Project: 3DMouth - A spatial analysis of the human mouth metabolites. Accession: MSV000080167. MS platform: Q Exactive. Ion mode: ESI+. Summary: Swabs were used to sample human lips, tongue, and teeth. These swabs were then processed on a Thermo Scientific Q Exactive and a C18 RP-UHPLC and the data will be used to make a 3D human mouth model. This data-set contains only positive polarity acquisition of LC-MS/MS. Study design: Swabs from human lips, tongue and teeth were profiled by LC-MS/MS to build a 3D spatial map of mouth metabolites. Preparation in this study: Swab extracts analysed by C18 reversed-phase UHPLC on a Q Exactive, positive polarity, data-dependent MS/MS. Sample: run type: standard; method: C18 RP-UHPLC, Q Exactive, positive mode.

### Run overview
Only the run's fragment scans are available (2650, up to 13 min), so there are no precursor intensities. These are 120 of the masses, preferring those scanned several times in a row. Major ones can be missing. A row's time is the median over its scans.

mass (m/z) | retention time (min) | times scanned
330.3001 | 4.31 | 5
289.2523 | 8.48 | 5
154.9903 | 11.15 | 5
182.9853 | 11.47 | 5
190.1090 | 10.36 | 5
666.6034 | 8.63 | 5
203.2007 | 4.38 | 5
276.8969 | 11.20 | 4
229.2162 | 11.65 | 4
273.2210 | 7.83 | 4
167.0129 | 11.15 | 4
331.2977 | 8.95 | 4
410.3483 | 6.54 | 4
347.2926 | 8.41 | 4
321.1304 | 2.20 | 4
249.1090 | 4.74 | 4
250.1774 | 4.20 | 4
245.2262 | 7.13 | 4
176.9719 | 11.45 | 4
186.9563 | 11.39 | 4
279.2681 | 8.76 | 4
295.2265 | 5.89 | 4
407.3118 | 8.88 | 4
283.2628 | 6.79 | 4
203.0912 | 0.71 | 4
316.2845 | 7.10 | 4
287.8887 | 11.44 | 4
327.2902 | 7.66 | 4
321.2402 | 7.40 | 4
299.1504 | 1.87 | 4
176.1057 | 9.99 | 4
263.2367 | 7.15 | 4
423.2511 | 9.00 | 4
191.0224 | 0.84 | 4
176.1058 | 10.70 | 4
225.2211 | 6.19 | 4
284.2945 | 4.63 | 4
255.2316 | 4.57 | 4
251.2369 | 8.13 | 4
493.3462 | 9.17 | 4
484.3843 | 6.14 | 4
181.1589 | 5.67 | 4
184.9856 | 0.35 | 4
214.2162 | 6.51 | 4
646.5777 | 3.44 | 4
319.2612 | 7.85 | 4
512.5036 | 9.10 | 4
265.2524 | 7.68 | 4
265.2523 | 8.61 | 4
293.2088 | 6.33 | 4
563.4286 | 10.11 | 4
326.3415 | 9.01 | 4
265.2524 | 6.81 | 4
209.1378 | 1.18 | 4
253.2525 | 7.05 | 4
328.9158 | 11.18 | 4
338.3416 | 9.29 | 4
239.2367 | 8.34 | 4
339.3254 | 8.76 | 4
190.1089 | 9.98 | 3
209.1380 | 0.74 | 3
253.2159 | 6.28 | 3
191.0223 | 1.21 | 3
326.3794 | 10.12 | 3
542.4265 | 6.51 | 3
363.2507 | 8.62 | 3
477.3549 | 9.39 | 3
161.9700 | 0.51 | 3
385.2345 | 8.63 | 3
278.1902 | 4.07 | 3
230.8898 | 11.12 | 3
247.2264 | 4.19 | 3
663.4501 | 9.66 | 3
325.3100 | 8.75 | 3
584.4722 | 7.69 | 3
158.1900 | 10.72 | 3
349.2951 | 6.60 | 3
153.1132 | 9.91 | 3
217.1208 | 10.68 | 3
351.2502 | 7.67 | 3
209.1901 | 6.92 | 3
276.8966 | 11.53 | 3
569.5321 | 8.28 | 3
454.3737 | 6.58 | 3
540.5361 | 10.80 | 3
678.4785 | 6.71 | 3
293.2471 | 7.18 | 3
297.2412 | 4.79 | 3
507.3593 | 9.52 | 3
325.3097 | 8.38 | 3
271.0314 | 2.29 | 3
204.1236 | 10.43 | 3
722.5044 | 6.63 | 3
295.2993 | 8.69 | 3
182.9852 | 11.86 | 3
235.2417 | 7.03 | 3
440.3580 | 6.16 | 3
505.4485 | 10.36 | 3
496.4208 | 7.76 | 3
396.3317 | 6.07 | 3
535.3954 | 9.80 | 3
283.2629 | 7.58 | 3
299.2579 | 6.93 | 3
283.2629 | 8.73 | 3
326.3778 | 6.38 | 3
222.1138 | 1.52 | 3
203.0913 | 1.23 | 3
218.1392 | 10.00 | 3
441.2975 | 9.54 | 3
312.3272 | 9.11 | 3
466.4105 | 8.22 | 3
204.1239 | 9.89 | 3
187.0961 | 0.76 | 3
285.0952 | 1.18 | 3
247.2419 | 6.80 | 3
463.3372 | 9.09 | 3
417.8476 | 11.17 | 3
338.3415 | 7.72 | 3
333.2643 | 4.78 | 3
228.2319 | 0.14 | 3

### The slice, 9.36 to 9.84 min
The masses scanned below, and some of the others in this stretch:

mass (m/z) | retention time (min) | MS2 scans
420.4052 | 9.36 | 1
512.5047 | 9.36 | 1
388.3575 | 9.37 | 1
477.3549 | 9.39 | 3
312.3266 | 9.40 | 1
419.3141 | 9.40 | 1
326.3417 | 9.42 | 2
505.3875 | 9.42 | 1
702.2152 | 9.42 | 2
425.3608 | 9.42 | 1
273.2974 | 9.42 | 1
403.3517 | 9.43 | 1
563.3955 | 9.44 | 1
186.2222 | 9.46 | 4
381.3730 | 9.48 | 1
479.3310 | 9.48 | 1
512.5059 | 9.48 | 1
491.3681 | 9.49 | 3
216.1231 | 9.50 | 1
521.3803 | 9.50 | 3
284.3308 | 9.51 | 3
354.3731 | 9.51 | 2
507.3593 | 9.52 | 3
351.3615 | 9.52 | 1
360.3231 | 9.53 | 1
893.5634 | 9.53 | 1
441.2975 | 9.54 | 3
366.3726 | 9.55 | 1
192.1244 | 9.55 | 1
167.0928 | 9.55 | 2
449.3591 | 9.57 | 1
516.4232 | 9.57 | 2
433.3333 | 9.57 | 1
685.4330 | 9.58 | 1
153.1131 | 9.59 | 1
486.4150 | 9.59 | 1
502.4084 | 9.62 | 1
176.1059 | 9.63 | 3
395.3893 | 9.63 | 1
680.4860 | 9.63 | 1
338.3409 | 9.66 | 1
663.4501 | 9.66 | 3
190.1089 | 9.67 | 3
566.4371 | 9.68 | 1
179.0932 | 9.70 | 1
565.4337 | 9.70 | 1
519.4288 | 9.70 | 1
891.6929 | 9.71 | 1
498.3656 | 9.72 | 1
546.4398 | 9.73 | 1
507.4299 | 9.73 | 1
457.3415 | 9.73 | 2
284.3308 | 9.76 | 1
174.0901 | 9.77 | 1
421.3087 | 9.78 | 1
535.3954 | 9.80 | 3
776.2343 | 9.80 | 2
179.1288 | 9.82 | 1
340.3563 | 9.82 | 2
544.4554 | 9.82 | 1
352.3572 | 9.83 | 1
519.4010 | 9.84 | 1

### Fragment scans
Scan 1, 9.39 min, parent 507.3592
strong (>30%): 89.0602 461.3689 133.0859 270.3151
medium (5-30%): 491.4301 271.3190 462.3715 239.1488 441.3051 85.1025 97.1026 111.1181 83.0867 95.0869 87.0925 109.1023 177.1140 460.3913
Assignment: Low-mass fragments fit 133.0859 C6H13O3+, 89.0602 C4H9O2+, 87.0925 C4H11N2+. Formula: undetermined. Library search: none.

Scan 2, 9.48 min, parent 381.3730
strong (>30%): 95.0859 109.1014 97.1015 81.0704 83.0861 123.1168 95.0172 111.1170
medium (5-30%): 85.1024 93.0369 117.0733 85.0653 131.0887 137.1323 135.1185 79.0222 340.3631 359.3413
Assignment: Ranked ion formulas (unconfirmed): C25H49O2+, score 0.82. Top candidate: [M+H]+ of C25H48O2. Assuming C25H49O2+: fragment formulas: 137.1323 C10H17+, 111.1170 C8H15+, 109.1014 C8H13+, 97.1015 C7H13+, 95.0859 C7H11+, 85.0653 C5H9O+, 83.0861 C6H11+, 81.0704 C6H9+. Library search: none.

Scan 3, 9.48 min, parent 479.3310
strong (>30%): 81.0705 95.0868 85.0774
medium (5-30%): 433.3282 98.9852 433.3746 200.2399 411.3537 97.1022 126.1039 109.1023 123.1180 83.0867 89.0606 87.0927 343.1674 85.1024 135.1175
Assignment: Low-mass fragments fit 135.1175 C10H15+, 81.0705 C6H9+. Formula: undetermined. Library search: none.

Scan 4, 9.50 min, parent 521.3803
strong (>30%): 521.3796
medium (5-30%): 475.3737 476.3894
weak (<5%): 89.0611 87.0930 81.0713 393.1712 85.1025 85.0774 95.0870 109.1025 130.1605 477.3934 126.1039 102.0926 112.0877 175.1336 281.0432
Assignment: Composition C29H54NaO6+; not identified further. Another ion of the same compound would help confirm this.

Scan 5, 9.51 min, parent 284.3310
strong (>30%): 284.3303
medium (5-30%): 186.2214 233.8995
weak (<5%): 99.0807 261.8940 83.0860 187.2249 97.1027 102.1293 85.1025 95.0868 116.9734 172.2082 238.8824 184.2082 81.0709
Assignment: Ion formula probably C19H42N+. This scan alone may not settle the call.
Fragment ions: 284.3303: C19H42N+ (precursor); 186.2214: C12H28N+ (C7H14 lost); 83.0860: C6H11+

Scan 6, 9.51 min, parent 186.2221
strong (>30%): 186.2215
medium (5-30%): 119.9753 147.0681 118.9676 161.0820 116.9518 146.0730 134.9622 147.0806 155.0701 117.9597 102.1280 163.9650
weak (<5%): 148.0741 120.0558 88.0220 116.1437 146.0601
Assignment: Ion formula probably C12H28N+. Possibly formed in the source.

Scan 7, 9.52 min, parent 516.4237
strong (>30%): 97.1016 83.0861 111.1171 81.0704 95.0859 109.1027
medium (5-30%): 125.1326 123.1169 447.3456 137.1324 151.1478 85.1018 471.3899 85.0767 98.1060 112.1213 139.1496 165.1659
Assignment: C29H58NO6+; most likely C29H54O6 as [M+NH4]+. No structure assigned.
Fragment ions: 151.1478: C11H19+; 137.1324: C10H17+; 125.1326: C9H17+; 111.1171: C8H15+; 97.1016: C7H13+; 95.0859: C7H11+; 85.1018: C6H13+; 83.0861: C6H11+; 81.0704: C6H9+

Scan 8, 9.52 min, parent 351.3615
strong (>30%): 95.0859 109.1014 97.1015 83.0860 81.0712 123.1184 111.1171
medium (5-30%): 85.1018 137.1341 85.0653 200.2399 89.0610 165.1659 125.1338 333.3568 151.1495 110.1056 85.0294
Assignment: Composition C24H47O+; not identified further.
Fragment ions: 111.1171: C8H15+; 109.1014: C8H13+; 97.1015: C7H13+; 95.0859: C7H11+; 85.1018: C6H13+; 85.0653: C5H9O+; 83.0860: C6H11+

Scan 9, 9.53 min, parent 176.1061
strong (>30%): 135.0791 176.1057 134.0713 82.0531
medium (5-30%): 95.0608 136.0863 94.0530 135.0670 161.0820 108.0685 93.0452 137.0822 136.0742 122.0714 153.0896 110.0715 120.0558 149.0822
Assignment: Low-mass fragments fit 149.0822 C7H9N4+, 137.0822 C6H9N4+, 135.0670 C6H7N4+, 134.0713 C7H8N3+, 122.0714 C6H8N3+, 120.0558 C6H6N3+, 110.0715 C5H8N3+. Formula: undetermined. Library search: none.

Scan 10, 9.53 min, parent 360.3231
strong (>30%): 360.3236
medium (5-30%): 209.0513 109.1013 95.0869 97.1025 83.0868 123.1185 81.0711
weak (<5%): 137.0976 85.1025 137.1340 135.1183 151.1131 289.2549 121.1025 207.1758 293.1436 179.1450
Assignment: Ion formula probably C22H43NNaO+. Another ion of the same compound would help confirm this.

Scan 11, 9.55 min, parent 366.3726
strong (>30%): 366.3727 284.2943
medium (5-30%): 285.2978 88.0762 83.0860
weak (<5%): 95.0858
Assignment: Likely N-cyclohexyloctadecanamide, CCCCCCCCCCCCCCCCCC(=O)NC1CCCCC1 or a close isomer (C24H47NO, [M+H]+). Class: Fatty Acyls.
Fragment ions: 366.3727: C24H48NO+ (precursor); 284.2943: C18H38NO+ (C6H10 lost); 95.0858: C7H11+; 88.0762: C4H10NO+; 83.0860: C6H11+

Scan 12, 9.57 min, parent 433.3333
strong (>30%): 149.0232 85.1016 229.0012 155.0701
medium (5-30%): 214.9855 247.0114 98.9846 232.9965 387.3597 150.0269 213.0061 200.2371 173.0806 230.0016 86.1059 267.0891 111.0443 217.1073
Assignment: Low-mass fragments fit 111.0443 C6H7O2+, 85.1016 C6H13+. Formula: undetermined. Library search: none.

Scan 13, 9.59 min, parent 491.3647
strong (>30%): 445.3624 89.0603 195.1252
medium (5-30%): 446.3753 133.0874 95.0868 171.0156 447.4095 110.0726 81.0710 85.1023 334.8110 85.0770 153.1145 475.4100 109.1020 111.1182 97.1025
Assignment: Low-mass fragments fit 109.1020 C8H13+, 89.0603 C4H9O2+. Formula: undetermined. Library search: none.

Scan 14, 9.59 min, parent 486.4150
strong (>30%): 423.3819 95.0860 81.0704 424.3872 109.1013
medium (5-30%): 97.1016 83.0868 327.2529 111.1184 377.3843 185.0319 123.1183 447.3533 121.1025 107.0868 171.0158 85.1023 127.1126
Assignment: Ion formula probably C28H56NO5+.

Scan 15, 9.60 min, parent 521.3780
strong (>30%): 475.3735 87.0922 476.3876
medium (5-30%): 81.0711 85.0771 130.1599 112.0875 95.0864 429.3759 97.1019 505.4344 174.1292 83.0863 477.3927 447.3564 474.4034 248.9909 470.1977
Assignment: Elutes with scan 7, and together they fit one molecule, C29H54O6, as [M+NH4]+ there and [M+Na]+ here. From this scan alone: Neutral losses: CH2O2 to 475.3735. Low-mass fragments fit 97.1019 C7H13+, 87.0922 C4H11N2+, 83.0863 C6H11+. Formula: undetermined. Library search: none.

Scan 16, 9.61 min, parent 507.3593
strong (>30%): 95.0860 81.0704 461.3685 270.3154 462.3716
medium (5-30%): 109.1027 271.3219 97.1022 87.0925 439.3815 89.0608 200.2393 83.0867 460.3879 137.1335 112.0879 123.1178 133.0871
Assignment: Low-mass fragments fit 95.0860 C7H11+, 81.0704 C6H9+. Formula: undetermined. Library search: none.

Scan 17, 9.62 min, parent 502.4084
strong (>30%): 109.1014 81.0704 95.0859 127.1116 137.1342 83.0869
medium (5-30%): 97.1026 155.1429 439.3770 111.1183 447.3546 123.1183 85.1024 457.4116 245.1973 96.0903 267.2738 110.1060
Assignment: Low-mass fragments fit 127.1116 C8H15O+, 109.1014 C8H13+, 95.0859 C7H11+, 81.0704 C6H9+. Ranked ion formulas (unconfirmed): C28H56NO6+, score 0.21. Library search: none.

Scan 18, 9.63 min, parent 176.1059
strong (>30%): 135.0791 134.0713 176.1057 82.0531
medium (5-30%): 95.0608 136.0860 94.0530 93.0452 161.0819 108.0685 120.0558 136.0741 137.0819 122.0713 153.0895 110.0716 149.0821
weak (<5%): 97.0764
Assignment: Low-mass fragments fit 149.0821 C7H9N4+, 134.0713 C7H8N3+, 122.0713 C6H8N3+, 120.0558 C6H6N3+, 110.0716 C5H8N3+. Formula: undetermined. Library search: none.

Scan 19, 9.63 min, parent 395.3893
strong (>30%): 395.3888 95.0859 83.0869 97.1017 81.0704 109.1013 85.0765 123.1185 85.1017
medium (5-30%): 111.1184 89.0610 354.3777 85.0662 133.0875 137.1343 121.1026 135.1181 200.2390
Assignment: Low-mass fragments fit 109.1013 C8H13+, 97.1017 C7H13+, 95.0859 C7H11+, 85.1017 C6H13+, 85.0765 C4H9N2+, 81.0704 C6H9+. Formula: undetermined. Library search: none.

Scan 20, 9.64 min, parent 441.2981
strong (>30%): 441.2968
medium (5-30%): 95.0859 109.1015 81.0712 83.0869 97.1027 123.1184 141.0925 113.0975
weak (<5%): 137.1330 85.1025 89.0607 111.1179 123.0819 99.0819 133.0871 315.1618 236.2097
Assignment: Composition C26H42NaO4+; not identified further. This scan alone may not settle the call.

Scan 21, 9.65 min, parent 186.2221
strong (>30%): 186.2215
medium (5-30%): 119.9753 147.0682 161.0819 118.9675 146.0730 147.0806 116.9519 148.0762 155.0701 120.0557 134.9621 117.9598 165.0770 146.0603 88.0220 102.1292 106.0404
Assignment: Ion formula probably C12H28N+. Possibly formed in the source. Much of the strong signal is not assigned to this ion.

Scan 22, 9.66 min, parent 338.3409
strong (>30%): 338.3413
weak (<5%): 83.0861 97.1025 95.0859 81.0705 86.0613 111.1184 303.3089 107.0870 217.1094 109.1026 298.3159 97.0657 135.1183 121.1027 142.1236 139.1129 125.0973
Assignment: Composition C22H44NO+; not identified further. This scan alone may not settle the call.

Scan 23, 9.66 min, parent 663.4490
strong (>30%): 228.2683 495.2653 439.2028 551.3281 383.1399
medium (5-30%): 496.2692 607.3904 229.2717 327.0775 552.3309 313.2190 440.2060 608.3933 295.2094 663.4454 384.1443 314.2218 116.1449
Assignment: [M+H]+ of C42H63O4P, probably Tris(2,4-di-tert-butylphenyl)phosphate, CC(C)(C)c1ccc(OP(=O)(Oc2ccc(C(C)(C)C)cc2C(C)(C)C)Oc2ccc(C(C)(C)C)cc2C(C)(C)C)c(C(C)(C)C)c1.
Fragment ions: 607.3904: C38H56O4P+ (C4H8 lost); 551.3281: C34H48O4P+; 495.2653: C30H40O4P+; 439.2028: C26H32O4P+; 383.1399: C22H24O4P+; 327.0775: C18H16O4P+
Structure candidates for C42H63O4P [M+H]+, most likely first: Tris(2,4-di-tert-butylphenyl)phosphate, CC(C)(C)c1ccc(OP(=O)(Oc2ccc(C(C)(C)C)cc2C(C)(C)C)Oc2ccc(C(C)(C)C)cc2C(C)(C)C)c(C(C)(C)C)c1 (0.79); something else (0.21)

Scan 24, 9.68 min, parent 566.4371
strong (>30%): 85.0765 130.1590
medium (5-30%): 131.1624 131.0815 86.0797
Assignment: Low-mass fragments fit 131.0815 C5H11N2O2+, 130.1590 C8H20N+, 85.0765 C4H9N2+. Formula: undetermined. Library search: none.

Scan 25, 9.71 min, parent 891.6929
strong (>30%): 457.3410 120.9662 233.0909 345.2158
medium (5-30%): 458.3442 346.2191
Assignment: Composition C48H102NaO8P2+; not identified further. Class: Organic phosphoric acids and derivatives.
Fragment ions: 457.3410: C24H51NaO4P+; 345.2158: C16H35NaO4P+; 233.0909: C8H19NaO4P+

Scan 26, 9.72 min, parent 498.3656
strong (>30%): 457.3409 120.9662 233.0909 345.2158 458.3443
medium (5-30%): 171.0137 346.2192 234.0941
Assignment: Ion formula probably C26H54NNaO4P+. Another ion of the same compound would help confirm this.
Fragment ions: 457.3409: C24H51NaO4P+ (C2H3N lost); 345.2158: C16H35NaO4P+; 233.0909: C8H19NaO4P+

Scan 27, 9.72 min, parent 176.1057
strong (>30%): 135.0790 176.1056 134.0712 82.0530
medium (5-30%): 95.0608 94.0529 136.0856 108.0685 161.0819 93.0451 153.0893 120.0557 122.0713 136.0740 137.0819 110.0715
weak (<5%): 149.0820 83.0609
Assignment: Low-mass fragments fit 134.0712 C7H8N3+, 122.0713 C6H8N3+, 120.0557 C6H6N3+, 110.0715 C5H8N3+. Formula: undetermined. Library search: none.

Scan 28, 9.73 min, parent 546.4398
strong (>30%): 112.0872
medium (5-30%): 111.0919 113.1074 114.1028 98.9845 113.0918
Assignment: Low-mass fragments fit 114.1028 C5H12N3+, 113.1074 C6H13N2+, 112.0872 C5H10N3+, 111.0919 C6H11N2+. Formula: undetermined. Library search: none.

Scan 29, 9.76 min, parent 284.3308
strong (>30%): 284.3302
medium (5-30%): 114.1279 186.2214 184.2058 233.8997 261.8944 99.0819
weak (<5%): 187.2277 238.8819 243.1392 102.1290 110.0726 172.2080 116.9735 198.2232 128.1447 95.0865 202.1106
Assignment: Composition C19H42N+; not identified further. Class: Organonitrogen compounds.
Fragment ions: 284.3302: C19H42N+ (precursor); 186.2214: C12H28N+ (C7H14 lost); 184.2058: C12H26N+; 114.1279: C7H16N+

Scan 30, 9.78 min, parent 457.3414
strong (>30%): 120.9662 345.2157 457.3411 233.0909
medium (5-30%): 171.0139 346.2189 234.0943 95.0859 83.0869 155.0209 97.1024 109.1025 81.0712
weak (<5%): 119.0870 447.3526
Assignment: [M+Na]+ of C24H51O4P, probably Tris(2-ethylhexyl)phosphate, CCCCC(CC)COP(=O)(OCC(CC)CCCC)OCC(CC)CCCC.

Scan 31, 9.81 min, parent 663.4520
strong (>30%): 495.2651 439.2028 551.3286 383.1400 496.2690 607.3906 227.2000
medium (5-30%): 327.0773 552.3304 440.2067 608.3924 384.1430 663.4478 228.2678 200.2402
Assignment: [M+H]+, C42H63O4P, CC(C)(C)c1ccc(OP(=O)(Oc2ccc(C(C)(C)C)cc2C(C)(C)C)Oc2ccc(C(C)(C)C)cc2C(C)(C)C)c(C(C)(C)C)c1, Tris(2,4-di-tert-butylphenyl)phosphate [level 2].
Fragment ions: 663.4478: C42H64O4P+ (precursor); 607.3906: C38H56O4P+ (C4H8 lost); 551.3286: C34H48O4P+; 495.2651: C30H40O4P+; 439.2028: C26H32O4P+; 383.1400: C22H24O4P+; 327.0773: C18H16O4P+

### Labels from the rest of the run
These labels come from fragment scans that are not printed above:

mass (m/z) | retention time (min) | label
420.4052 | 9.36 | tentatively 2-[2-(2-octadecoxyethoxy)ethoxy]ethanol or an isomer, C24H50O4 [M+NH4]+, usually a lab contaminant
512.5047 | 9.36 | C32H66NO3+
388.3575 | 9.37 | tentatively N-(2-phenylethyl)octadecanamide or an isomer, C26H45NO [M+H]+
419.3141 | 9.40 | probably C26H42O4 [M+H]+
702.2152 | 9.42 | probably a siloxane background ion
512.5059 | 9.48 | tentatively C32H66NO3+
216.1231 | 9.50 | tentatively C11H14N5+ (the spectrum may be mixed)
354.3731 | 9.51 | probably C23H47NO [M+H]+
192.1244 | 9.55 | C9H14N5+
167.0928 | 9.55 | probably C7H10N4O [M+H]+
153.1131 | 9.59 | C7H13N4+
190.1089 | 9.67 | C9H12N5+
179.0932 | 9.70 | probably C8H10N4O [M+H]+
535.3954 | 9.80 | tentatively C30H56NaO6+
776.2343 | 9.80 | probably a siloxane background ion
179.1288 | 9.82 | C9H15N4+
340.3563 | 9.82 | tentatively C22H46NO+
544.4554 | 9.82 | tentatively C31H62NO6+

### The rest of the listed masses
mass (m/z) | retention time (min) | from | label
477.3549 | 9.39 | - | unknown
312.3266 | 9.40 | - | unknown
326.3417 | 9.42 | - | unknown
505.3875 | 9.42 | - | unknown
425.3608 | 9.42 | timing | probably [M+Na]+ of the molecule that gives 420.4052 (tentatively 2-[2-(2-octadecoxyethoxy)ethoxy]ethanol or an isomer), usually a lab contaminant
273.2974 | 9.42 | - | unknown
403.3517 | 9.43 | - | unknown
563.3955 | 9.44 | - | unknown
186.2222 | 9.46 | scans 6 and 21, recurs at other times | tentatively C12H28N+ (perhaps background, or a peak's tail)
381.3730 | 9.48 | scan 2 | unknown
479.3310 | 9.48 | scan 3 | unknown
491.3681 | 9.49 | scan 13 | unknown
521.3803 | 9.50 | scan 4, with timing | probably [M+Na]+ of the molecule that gives 516.4232 (C29H54O6)
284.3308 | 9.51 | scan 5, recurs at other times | tentatively C19H42N+ (perhaps background, or a peak's tail)
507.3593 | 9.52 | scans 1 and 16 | unknown
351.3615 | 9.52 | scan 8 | C24H47O+
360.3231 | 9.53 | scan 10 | tentatively C22H43NNaO+
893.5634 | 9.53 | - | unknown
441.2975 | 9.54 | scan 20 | probably C26H42NaO4+
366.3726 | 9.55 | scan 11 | likely N-cyclohexyloctadecanamide or an isomer, C24H47NO [M+H]+, usually a lab contaminant
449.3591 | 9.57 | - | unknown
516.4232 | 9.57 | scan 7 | probably C29H54O6 [M+NH4]+
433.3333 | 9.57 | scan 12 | unknown
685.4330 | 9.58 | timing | probably [M+Na]+ of the molecule that gives 663.4501 (likely Tris(2,4-di-tert-butylphenyl)phosphate), usually a lab contaminant
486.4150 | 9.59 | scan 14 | tentatively C28H56NO5+
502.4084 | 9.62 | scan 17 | unknown
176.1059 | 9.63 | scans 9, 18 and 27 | unknown
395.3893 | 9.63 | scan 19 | unknown
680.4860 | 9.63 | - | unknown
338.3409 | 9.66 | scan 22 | probably C22H44NO+
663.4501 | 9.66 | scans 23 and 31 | likely Tris(2,4-di-tert-butylphenyl)phosphate, C42H63O4P [M+H]+, usually a lab contaminant
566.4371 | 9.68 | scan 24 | unknown
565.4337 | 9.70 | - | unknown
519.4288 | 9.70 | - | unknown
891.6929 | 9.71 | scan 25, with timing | probably [2M+Na]+ of the molecule that gives 457.3415 (likely Tris(2-ethylhexyl)phosphate), usually a lab contaminant
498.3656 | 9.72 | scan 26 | tentatively C26H54NNaO4P+
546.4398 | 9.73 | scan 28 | unknown
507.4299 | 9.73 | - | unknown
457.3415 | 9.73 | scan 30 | likely Tris(2-ethylhexyl)phosphate, C24H51O4P [M+Na]+, usually a lab contaminant
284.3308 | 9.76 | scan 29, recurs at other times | C19H42N+ (perhaps background, or a peak's tail)
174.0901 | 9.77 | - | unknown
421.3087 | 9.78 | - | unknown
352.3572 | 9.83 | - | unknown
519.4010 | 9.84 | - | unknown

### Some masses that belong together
- At 9.36 min, 2 masses probably come from one molecule, tentatively 2-[2-(2-octadecoxyethoxy)ethoxy]ethanol or an isomer (C24H50O4), usually a lab contaminant: 420.4052 [M+NH4]+ and 425.3608 [M+Na]+.
- At 9.57 min, 2 masses probably come from one molecule, C29H54O6: 516.4232 [M+NH4]+ and 521.3803 [M+Na]+.
- At 9.66 min, 2 masses probably come from one molecule, likely Tris(2,4-di-tert-butylphenyl)phosphate (C42H63O4P), usually a lab contaminant: 663.4501 [M+H]+ and 685.4330 [M+Na]+.
- At 9.73 min, 2 masses probably come from one molecule, likely Tris(2-ethylhexyl)phosphate (C24H51O4P), usually a lab contaminant: 457.3415 [M+Na]+ and 891.6929 [2M+Na]+.